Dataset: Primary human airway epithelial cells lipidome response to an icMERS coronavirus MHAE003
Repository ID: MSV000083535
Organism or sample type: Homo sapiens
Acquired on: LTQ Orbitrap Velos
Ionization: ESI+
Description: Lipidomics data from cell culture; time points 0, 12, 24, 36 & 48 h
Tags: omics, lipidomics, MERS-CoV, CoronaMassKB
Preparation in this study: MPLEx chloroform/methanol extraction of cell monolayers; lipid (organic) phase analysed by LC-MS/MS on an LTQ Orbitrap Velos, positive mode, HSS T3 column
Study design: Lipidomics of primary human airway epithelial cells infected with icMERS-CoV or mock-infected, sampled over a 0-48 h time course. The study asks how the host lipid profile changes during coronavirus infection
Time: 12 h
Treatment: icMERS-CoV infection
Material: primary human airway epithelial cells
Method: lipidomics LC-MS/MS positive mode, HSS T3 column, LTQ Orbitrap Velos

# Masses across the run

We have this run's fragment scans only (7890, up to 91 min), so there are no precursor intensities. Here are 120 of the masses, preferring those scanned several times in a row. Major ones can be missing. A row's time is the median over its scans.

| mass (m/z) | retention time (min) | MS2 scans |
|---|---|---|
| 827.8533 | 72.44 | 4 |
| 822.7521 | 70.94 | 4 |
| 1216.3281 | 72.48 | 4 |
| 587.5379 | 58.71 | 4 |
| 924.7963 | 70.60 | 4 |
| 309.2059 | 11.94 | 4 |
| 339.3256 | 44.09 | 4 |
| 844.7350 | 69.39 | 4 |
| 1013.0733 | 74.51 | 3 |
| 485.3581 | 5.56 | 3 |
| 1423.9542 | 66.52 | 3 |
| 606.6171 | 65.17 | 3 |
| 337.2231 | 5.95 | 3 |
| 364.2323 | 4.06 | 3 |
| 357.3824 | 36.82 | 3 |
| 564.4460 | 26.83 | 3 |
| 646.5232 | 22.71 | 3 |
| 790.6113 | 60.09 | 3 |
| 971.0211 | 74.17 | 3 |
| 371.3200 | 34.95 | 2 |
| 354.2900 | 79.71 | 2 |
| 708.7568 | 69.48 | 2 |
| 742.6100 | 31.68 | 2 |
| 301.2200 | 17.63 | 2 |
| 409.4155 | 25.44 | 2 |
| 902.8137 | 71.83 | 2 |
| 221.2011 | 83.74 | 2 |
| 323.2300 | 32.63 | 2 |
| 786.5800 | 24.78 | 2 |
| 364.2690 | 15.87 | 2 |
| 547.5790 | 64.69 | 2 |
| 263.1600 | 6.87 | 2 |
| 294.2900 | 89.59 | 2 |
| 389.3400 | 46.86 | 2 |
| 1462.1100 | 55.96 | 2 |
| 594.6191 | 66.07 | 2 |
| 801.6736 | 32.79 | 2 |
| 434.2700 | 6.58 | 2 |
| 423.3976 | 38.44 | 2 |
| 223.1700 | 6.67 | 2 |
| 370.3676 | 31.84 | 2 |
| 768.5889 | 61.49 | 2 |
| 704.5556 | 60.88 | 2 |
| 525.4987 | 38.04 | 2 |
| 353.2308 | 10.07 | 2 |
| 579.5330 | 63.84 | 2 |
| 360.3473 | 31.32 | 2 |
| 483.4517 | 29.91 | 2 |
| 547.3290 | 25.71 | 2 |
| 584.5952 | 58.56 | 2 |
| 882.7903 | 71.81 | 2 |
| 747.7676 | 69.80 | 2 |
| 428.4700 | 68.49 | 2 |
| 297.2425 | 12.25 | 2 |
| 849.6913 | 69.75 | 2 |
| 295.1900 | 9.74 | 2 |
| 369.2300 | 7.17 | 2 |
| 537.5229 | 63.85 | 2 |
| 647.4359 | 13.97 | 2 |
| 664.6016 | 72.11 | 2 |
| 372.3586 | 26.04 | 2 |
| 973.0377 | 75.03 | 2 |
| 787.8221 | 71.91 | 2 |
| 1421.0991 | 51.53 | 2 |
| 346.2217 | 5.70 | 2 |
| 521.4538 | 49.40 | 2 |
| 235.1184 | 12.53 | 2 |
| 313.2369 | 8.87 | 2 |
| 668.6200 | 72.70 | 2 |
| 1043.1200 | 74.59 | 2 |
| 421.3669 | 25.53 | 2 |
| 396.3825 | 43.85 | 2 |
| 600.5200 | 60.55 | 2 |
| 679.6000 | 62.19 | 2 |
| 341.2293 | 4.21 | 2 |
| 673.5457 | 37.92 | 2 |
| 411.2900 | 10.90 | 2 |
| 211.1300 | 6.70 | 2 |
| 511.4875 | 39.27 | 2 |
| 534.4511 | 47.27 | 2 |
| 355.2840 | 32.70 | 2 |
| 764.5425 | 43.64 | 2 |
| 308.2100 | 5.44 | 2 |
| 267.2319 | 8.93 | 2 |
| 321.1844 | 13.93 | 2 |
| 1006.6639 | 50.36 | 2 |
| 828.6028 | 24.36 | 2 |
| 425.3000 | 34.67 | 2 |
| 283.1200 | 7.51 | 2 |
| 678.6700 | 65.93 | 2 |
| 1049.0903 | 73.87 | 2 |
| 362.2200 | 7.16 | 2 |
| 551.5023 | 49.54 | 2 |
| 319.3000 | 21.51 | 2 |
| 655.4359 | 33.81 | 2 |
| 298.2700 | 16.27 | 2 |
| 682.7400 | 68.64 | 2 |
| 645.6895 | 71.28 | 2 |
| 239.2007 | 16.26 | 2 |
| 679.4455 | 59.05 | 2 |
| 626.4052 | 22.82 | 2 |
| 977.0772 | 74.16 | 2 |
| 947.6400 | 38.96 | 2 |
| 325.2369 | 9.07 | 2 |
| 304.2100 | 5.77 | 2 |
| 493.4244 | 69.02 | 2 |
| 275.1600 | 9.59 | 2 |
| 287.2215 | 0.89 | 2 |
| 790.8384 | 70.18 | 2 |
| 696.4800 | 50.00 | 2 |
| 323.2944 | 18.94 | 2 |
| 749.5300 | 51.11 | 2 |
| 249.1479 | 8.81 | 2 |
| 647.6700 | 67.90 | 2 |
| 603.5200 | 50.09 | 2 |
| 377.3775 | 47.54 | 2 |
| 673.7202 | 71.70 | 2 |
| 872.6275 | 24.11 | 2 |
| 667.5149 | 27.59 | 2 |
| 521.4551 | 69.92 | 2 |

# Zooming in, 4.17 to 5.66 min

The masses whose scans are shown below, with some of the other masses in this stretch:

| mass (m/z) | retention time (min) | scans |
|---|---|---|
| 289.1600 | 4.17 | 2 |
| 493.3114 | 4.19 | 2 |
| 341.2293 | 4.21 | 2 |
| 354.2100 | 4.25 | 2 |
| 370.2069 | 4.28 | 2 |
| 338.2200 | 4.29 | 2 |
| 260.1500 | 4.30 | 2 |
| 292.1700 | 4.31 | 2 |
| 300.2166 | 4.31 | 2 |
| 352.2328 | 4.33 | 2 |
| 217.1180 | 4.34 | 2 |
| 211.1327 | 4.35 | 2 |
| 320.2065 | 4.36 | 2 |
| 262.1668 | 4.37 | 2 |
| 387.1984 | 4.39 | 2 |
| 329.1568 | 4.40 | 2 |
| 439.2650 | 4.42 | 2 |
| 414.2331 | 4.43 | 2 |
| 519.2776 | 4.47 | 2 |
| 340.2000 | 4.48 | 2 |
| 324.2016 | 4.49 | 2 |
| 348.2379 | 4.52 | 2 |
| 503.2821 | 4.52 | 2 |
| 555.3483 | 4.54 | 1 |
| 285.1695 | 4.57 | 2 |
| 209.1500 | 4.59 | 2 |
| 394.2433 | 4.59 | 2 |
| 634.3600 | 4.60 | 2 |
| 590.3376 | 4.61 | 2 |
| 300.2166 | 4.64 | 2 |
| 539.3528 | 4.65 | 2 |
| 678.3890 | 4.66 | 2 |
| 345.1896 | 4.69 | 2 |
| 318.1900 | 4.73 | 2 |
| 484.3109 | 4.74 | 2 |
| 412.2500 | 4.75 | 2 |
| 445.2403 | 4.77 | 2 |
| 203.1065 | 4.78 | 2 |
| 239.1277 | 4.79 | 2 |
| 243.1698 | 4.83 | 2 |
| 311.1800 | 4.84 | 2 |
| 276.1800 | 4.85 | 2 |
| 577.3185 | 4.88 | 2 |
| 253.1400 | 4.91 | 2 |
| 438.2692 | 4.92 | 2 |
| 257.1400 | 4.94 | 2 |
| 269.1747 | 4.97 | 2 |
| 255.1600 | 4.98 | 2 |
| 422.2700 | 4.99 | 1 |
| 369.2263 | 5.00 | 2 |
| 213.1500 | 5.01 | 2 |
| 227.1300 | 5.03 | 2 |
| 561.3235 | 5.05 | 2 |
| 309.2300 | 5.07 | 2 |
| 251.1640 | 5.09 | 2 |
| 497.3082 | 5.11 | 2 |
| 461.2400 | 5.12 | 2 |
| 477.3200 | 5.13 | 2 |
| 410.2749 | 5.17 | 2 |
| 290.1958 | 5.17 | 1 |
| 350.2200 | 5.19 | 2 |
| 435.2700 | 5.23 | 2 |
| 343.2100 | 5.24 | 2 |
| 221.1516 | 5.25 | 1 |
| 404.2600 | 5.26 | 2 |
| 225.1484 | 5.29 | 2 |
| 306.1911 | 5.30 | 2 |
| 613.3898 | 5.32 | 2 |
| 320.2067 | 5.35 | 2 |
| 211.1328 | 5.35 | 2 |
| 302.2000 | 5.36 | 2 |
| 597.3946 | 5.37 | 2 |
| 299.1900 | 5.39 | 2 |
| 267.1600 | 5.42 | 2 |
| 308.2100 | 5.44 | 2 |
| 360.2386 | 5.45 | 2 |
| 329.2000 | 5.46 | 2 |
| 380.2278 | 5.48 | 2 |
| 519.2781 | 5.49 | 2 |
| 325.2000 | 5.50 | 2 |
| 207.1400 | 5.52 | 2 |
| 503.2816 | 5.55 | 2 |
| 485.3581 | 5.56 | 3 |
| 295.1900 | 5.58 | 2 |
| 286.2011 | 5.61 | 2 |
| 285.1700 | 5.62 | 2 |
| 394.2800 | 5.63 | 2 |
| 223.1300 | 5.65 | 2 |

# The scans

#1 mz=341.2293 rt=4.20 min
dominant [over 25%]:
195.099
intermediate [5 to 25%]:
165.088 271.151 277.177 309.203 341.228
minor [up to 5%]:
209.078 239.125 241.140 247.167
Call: Formula candidates: C17H34NaO5+ 0.16.

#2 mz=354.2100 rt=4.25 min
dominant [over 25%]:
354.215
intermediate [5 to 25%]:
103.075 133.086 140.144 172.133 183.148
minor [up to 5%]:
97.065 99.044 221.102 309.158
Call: Formula candidates: C19H32NO3S+ 0.17; C15H32NO8+ 0.12. Fragments with one fitting formula: 140.144 C9H18N+, 103.075 C5H11O2+, 99.044 C5H7O2+, 97.065 C6H9O+.

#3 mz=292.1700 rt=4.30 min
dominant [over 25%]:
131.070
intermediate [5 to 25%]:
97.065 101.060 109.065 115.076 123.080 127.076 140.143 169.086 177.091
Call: Fragments with one fitting formula: 140.143 C9H18N+, 127.076 C7H11O2+, 115.076 C6H11O2+, 109.065 C7H9O+, 101.060 C5H9O2+.

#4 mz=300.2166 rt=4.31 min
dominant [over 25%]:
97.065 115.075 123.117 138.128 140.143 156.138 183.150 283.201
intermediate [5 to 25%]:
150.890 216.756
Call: Best ion formula, uncertain: C16H30NO4+. Confidence 0.86.
Assigned peaks:
97.065 C6H9O+
115.075 C6H11O2+
123.117 C9H15+
138.128 C9H16N+
140.143 C9H18N+
156.138 C9H18NO+

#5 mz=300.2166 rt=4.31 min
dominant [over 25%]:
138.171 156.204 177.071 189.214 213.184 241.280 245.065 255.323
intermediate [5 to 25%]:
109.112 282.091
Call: Best ion formula, uncertain: C16H30NO4+. A better scan would help confirm this. Much of the strong signal is not assigned to this ion.

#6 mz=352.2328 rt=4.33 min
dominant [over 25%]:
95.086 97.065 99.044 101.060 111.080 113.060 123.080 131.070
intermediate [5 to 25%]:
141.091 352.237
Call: Ion C16H34NO7+, likely [M+NH4]+ of C16H30O7; structure open. Confidence 0.86.
Assigned peaks:
95.086 C7H11+
97.065 C6H9O+
99.044 C5H7O2+
101.060 C5H9O2+
111.080 C7H11O+
113.060 C6H9O2+
123.080 C8H11O+
131.070 C6H11O3+
141.091 C8H13O2+
352.237 precursor

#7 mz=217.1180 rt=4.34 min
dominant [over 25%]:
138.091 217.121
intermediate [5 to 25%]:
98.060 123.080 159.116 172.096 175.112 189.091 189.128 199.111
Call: Neutral losses: CH3NO to 172.096. Fragments with one fitting formula: 98.060 C5H8NO+.

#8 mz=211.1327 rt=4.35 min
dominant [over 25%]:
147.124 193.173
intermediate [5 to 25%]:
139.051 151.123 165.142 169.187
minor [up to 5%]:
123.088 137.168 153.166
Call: The ion is C12H19O3+. A better scan would help confirm this. Much of the strong signal is not assigned to this ion.

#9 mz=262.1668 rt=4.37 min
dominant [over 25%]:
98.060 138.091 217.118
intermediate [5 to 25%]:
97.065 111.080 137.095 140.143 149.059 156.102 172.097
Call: Fragments with one fitting formula: 172.097 C8H14NO3+, 140.143 C9H18N+, 98.060 C5H8NO+.

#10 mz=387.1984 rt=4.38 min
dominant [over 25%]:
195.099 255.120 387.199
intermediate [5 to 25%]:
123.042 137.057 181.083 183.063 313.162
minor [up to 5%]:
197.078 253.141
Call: Ion C17H32NaO8+, likely [M+Na]+ of C17H32O8; structure open. Confidence 0.86.
Assigned peaks:
123.042 C5H8NaO2+
137.057 C6H10NaO2+
181.083 C8H14NaO3+
183.063 C7H12NaO4+
195.099 C9H16NaO3+
197.078 C8H14NaO4+
253.141 C12H22NaO4+
255.120 C11H20NaO5+
313.162 C14H26NaO6+
387.199 precursor

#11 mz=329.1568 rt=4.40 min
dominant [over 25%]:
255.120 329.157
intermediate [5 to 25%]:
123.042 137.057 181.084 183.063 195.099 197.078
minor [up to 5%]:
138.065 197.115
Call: Formula candidates: C14H26NaO7+ 0.10.

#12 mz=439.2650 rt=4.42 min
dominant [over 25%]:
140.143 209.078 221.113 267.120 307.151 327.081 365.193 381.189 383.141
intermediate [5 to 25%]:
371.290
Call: Fragments with one fitting formula: 140.143 C9H18N+.

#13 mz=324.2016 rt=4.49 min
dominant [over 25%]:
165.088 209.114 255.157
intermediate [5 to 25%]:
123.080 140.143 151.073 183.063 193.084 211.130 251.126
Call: Fragments with one fitting formula: 140.143 C9H18N+, 123.080 C8H11O+.

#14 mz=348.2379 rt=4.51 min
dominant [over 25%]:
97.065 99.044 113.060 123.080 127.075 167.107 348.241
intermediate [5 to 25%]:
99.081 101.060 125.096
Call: Best ion formula, uncertain: C17H34NO6+. Confidence 0.78.
Assigned peaks:
97.065 C6H9O+
99.044 C5H7O2+
99.081 C6H11O+
101.060 C5H9O2+
113.060 C6H9O2+
123.080 C8H11O+
125.096 C8H13O+
127.075 C7H11O2+
167.107 C10H15O2+
348.241 precursor

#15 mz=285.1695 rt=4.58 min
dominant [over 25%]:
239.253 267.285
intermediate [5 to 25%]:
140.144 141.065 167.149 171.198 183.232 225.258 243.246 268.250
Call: Best ion formula, uncertain: C15H25O5+. Another ion of the same compound would help confirm this. Much of the strong signal is not assigned to this ion.

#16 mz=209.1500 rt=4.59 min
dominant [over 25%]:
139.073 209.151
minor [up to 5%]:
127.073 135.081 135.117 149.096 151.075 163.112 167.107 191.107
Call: Unknown.

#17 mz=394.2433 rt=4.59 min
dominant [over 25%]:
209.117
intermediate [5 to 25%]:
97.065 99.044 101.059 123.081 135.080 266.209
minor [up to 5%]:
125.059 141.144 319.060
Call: Formula candidates: C18H36NO8+ 0.68. If right, neutral C18H32O8, [M+NH4]+. Assuming C18H36NO8+: assigned product ions: 209.117 C12H17O3+, 135.080 C9H11O+, 125.059 C7H9O2+, 123.081 C8H11O+, 101.059 C5H9O2+, 99.044 C5H7O2+, 97.065 C6H9O+.

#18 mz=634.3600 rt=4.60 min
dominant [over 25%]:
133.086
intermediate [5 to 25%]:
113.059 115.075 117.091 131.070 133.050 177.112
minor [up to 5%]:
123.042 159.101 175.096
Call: Ion C27H56NO15+, likely [M+NH4]+ of C27H52O15; structure open. Confidence 0.85.
Assigned peaks:
113.059 C6H9O2+
115.075 C6H11O2+
117.091 C6H13O2+
131.070 C6H11O3+
133.050 C5H9O4+
133.086 C6H13O3+
159.101 C8H15O3+
177.112 C8H17O4+
Ranked candidates for C27H52O15 [M+NH4]+:
0.09 C=COCCOCCOCCOCCOCCOCCOCCOCCOCCOCCOCCOCCOC(=O)O (in silico)
0.03 CC(=O)OCCOCCOCCOCCOCCOCCOCCOCCOCCOCCOCCOCCC(=O)O
0.03 C=COC(=O)OCCOCCOCCOCCOCCOCCOCCOCCOCCOCCOCCOCCO (in silico)
0.85 something else

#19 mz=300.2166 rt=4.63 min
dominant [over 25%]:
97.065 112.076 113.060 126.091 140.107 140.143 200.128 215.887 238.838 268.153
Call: Best ion formula, uncertain: C16H30NO4+. Confidence 0.61.
Assigned peaks:
97.065 C6H9O+
112.076 C6H10NO+
113.060 C6H9O2+
126.091 C7H12NO+
140.107 C8H14NO+
140.143 C9H18N+
200.128 C10H18NO3+

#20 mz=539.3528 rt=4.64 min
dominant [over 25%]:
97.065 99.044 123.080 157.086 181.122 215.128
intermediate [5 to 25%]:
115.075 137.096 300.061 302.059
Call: Formula candidates: C25H51N2O10+ 0.48. Fragments with one fitting formula: 157.086 C8H13O3+, 137.096 C9H13O+, 123.080 C8H11O+, 115.075 C6H11O2+, 99.044 C5H7O2+, 97.065 C6H9O+.

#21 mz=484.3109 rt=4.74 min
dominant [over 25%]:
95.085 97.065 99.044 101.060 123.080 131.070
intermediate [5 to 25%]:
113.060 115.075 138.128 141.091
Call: Best ion formula, uncertain: C22H46NO10+. Confidence 0.73.
Assigned peaks:
95.085 C7H11+
97.065 C6H9O+
99.044 C5H7O2+
101.060 C5H9O2+
113.060 C6H9O2+
115.075 C6H11O2+
123.080 C8H11O+
131.070 C6H11O3+
141.091 C8H13O2+

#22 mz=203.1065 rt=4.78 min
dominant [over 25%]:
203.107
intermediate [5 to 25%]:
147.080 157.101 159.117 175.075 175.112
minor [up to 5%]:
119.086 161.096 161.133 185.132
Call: The ion is C13H15O2+. Confidence 0.99.
Assigned peaks:
119.086 C9H11+
147.080 C10H11O+
157.101 C12H13+
159.117 C12H15+
161.096 C11H13O+
175.075 C11H11O2+
175.112 C12H15O+
203.107 precursor

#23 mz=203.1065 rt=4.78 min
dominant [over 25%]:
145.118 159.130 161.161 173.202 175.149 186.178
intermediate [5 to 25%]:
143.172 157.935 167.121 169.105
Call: The ion is C13H15O2+. A better scan would help confirm this. Much of the strong signal is not assigned to this ion.

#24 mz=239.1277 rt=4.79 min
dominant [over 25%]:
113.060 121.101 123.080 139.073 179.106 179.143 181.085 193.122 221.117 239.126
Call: The ion is C13H19O4+. Confidence 0.99.
Assigned peaks:
113.060 C6H9O2+
121.101 C9H13+
123.080 C8H11O+
179.106 C11H15O2+
181.085 C10H13O3+
193.122 C12H17O2+
221.117 C13H17O3+
239.126 precursor

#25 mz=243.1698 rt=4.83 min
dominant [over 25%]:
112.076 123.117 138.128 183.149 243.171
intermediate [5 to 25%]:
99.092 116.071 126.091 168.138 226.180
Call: Ion C12H23N2O3+, likely [M+H]+ of C12H22N2O3; structure open. Confidence 0.87.
Assigned peaks:
99.092 C5H11N2+
112.076 C6H10NO+
116.071 C5H10NO2+
123.117 C9H15+
126.091 C7H12NO+
138.128 C9H16N+
168.138 C10H18NO+
183.149 C10H19N2O+
243.171 precursor

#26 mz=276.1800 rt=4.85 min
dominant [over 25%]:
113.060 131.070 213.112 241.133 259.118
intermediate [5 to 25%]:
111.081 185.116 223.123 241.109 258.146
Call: Best ion formula, uncertain: C13H26NO5+. Another ion of the same compound would help confirm this. Confidence 0.76.
Assigned peaks:
111.081 C7H11O+
113.060 C6H9O2+
131.070 C6H11O3+
213.112 C11H17O4+

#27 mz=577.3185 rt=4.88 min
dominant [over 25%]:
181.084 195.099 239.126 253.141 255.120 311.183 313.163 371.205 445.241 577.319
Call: Formula candidates: C26H50NaO12+ 0.30.

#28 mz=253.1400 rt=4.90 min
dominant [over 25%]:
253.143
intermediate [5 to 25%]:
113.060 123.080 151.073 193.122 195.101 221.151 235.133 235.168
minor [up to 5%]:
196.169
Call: Fragments with one fitting formula: 113.060 C6H9O2+.

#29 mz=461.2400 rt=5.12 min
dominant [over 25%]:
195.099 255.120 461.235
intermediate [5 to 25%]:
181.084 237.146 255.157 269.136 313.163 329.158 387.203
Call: No annotation.

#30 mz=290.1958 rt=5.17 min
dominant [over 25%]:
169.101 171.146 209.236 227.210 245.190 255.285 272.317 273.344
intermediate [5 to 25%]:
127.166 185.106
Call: Not annotated.

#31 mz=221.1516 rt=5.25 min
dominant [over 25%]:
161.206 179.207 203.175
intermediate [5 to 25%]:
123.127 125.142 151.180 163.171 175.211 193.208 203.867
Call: Best ion formula, uncertain: C12H22NaO2+. A better scan would help confirm this. Much of the strong signal is not assigned to this ion.

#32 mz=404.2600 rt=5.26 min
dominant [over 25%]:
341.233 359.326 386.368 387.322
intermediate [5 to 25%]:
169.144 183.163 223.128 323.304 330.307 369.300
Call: Fragments with one fitting formula: 169.144 C8H17N4+.

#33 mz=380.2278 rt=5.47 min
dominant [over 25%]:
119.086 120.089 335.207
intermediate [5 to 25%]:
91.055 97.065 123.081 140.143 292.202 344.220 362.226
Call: Neutral losses: CH3NO to 335.207. Fragments with one fitting formula: 140.143 C9H18N+, 123.081 C8H11O+, 119.086 C9H11+, 91.055 C7H7+.

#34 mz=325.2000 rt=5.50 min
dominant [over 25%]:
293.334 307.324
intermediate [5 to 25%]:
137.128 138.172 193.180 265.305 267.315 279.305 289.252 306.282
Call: The ion is C18H29O5+. A better scan would help confirm this. Much of the strong signal is not assigned to this ion.

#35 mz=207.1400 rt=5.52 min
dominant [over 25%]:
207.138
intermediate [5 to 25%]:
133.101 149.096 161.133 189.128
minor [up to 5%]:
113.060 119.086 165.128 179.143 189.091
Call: The ion is C13H19O2+. Confidence 0.92.
Assigned peaks:
113.060 C6H9O2+
119.086 C9H11+
133.101 C10H13+
149.096 C10H13O+
161.133 C12H17+
165.128 C11H17O+
179.143 C12H19O+
189.128 C13H17O+
207.138 precursor

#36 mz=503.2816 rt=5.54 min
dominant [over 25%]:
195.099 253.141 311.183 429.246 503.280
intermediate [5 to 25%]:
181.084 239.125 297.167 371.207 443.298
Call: Formula candidates: C23H44NaO10+ 0.13.

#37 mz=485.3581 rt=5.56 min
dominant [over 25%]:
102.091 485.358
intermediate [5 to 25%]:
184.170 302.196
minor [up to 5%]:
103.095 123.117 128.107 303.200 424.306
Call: Likely CC1(C)CC(OC(=O)CCC(=O)OC2CC(C)(C)N(CCO)C(C)(C)C2)CC(C)(C)N1CCO (C26H48N2O6, [M+H]+). Confidence 0.71.
Assigned peaks:
102.091 C5H12NO+
123.117 C9H15+
128.107 C7H14NO+
184.170 C11H22NO+ from *C1CC(C)(C)N(CCO)C(C)(C)C1
302.196 C15H28NO5+ from *OC(=O)CCC(=O)OC1CC(C)(C)N(CCO)C(C)(C)C1
424.306 C24H42NO5+
485.358 precursor
Ranked candidates for C26H48N2O6 [M+H]+:
0.71 CC1(C)CC(OC(=O)CCC(=O)OC2CC(C)(C)N(CCO)C(C)(C)C2)CC(C)(C)N1CCO
0.04 CCON1C(C)(C)CC(OC(=O)CCC(=O)OC2CC(C)(C)N(OCC)C(C)(C)C2)CC1(C)C
0.25 something else

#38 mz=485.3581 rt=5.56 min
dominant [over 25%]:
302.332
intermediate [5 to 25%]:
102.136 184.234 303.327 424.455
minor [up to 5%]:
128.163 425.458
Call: The ion is C26H49N2O6+. A better scan would help confirm this.

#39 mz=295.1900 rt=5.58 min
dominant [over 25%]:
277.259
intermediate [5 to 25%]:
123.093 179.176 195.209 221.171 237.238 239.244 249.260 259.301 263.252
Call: The ion is C17H27O4+. A better scan would help confirm this. Much of the strong signal is not assigned to this ion.

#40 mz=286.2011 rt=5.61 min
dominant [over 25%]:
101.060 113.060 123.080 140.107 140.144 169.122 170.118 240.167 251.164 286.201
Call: Best ion formula, uncertain: C15H28NO4+. A better scan would help confirm this. Confidence 0.74.
Assigned peaks:
101.060 C5H9O2+
113.060 C6H9O2+
123.080 C8H11O+
140.107 C8H14NO+
140.144 C9H18N+
169.122 C10H17O2+
170.118 C9H16NO2+
251.164 C15H23O3+
286.201 precursor

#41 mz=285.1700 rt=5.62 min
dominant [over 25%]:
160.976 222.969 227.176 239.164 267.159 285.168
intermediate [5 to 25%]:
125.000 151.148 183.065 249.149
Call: Neutral losses: 2 H2O to 249.149, CH2O2 to 239.164. Fragments with one fitting formula: 151.148 C11H19+.

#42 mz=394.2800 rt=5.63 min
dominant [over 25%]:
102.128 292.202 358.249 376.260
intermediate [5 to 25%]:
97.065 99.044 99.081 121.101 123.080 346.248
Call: Fragments with one fitting formula: 121.101 C9H13+, 102.128 C6H16N+, 99.081 C6H11O+, 99.044 C5H7O2+, 97.065 C6H9O+.

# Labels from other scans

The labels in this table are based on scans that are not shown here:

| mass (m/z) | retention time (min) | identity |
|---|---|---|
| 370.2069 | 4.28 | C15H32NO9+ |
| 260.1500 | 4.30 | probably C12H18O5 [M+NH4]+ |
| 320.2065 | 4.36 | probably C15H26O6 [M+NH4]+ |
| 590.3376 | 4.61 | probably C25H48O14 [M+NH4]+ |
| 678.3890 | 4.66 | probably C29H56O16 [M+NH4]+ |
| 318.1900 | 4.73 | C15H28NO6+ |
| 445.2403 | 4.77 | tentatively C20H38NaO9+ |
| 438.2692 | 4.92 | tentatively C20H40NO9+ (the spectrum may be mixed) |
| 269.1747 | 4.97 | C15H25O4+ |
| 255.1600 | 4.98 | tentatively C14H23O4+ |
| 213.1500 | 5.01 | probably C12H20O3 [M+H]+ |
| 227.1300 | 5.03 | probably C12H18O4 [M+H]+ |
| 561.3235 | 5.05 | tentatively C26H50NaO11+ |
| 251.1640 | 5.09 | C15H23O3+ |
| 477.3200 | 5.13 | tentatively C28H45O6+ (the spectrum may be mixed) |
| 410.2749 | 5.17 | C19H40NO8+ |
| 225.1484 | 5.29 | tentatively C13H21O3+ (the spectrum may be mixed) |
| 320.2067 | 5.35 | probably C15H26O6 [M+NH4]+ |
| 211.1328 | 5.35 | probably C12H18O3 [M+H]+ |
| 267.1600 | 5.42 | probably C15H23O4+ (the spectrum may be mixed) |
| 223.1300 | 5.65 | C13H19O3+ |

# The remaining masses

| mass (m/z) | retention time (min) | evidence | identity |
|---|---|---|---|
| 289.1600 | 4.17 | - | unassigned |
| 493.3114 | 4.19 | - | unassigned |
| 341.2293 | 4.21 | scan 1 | unassigned |
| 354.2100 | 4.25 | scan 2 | unassigned |
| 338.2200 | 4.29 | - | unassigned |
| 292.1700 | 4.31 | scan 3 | unassigned |
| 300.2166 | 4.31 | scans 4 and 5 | tentatively C16H30NO4+ |
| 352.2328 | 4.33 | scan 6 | probably C16H30O7 [M+NH4]+ |
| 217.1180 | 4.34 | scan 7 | unassigned |
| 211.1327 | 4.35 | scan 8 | probably C12H19O3+ (the spectrum may be mixed) |
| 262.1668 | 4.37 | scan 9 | unassigned |
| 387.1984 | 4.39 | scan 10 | probably C17H32O8 [M+Na]+ |
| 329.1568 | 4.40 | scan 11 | unassigned |
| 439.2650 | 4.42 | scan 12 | unassigned |
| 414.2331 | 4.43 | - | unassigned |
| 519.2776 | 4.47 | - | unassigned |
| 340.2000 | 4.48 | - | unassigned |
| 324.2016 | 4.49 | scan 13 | unassigned |
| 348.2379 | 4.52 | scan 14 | tentatively C17H34NO6+ |
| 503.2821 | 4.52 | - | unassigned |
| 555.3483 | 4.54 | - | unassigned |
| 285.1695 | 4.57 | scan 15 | tentatively C15H25O5+ (the spectrum may be mixed) |
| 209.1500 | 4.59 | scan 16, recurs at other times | unassigned (perhaps background, or a peak's tail) |
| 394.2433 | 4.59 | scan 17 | unassigned |
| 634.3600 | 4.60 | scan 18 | probably C27H52O15 [M+NH4]+ |
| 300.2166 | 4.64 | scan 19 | tentatively C16H30NO4+ |
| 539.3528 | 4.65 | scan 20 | unassigned |
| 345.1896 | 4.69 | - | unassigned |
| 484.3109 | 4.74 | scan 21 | tentatively C22H46NO10+ |
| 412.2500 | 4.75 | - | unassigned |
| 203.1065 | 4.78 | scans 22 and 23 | C13H15O2+ |
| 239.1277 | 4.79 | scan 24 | C13H19O4+ |
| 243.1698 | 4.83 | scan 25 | probably C12H22N2O3 [M+H]+ |
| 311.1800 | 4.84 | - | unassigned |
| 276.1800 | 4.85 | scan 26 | tentatively C13H26NO5+ |
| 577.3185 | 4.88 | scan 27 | unassigned |
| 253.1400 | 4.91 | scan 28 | unassigned |
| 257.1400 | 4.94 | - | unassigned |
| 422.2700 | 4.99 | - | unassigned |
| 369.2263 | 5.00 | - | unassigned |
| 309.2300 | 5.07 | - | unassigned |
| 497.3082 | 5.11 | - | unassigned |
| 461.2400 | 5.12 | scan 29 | unassigned |
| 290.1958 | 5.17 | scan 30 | unassigned |
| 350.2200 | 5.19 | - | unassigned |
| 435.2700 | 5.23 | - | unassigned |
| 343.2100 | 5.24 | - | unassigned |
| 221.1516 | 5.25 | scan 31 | tentatively C12H22NaO2+ (the spectrum may be mixed) |
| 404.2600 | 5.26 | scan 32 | unassigned |
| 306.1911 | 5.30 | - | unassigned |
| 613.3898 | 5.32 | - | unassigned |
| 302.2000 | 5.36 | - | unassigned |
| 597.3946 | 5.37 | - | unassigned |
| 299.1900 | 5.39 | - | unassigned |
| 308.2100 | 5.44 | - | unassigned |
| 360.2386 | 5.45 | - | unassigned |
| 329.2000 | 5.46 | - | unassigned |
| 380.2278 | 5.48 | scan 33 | unassigned |
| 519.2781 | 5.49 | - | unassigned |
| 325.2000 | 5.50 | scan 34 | probably C18H29O5+ (the spectrum may be mixed) |
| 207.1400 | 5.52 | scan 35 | C13H19O2+ |
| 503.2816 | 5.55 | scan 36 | unassigned |
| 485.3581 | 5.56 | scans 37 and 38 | likely CC1(C)CC(OC(=O)CCC(=O)OC2CC(C)(C)N(CCO)C(C)(C)C2)CC(C)(C)N1CCO, C26H48N2O6 [M+H]+, usually a lab contaminant |
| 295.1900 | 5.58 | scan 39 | probably C17H27O4+ (the spectrum may be mixed) |
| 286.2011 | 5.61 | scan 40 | tentatively C15H28NO4+ |
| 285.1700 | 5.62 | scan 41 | unassigned |
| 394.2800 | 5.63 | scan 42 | unassigned |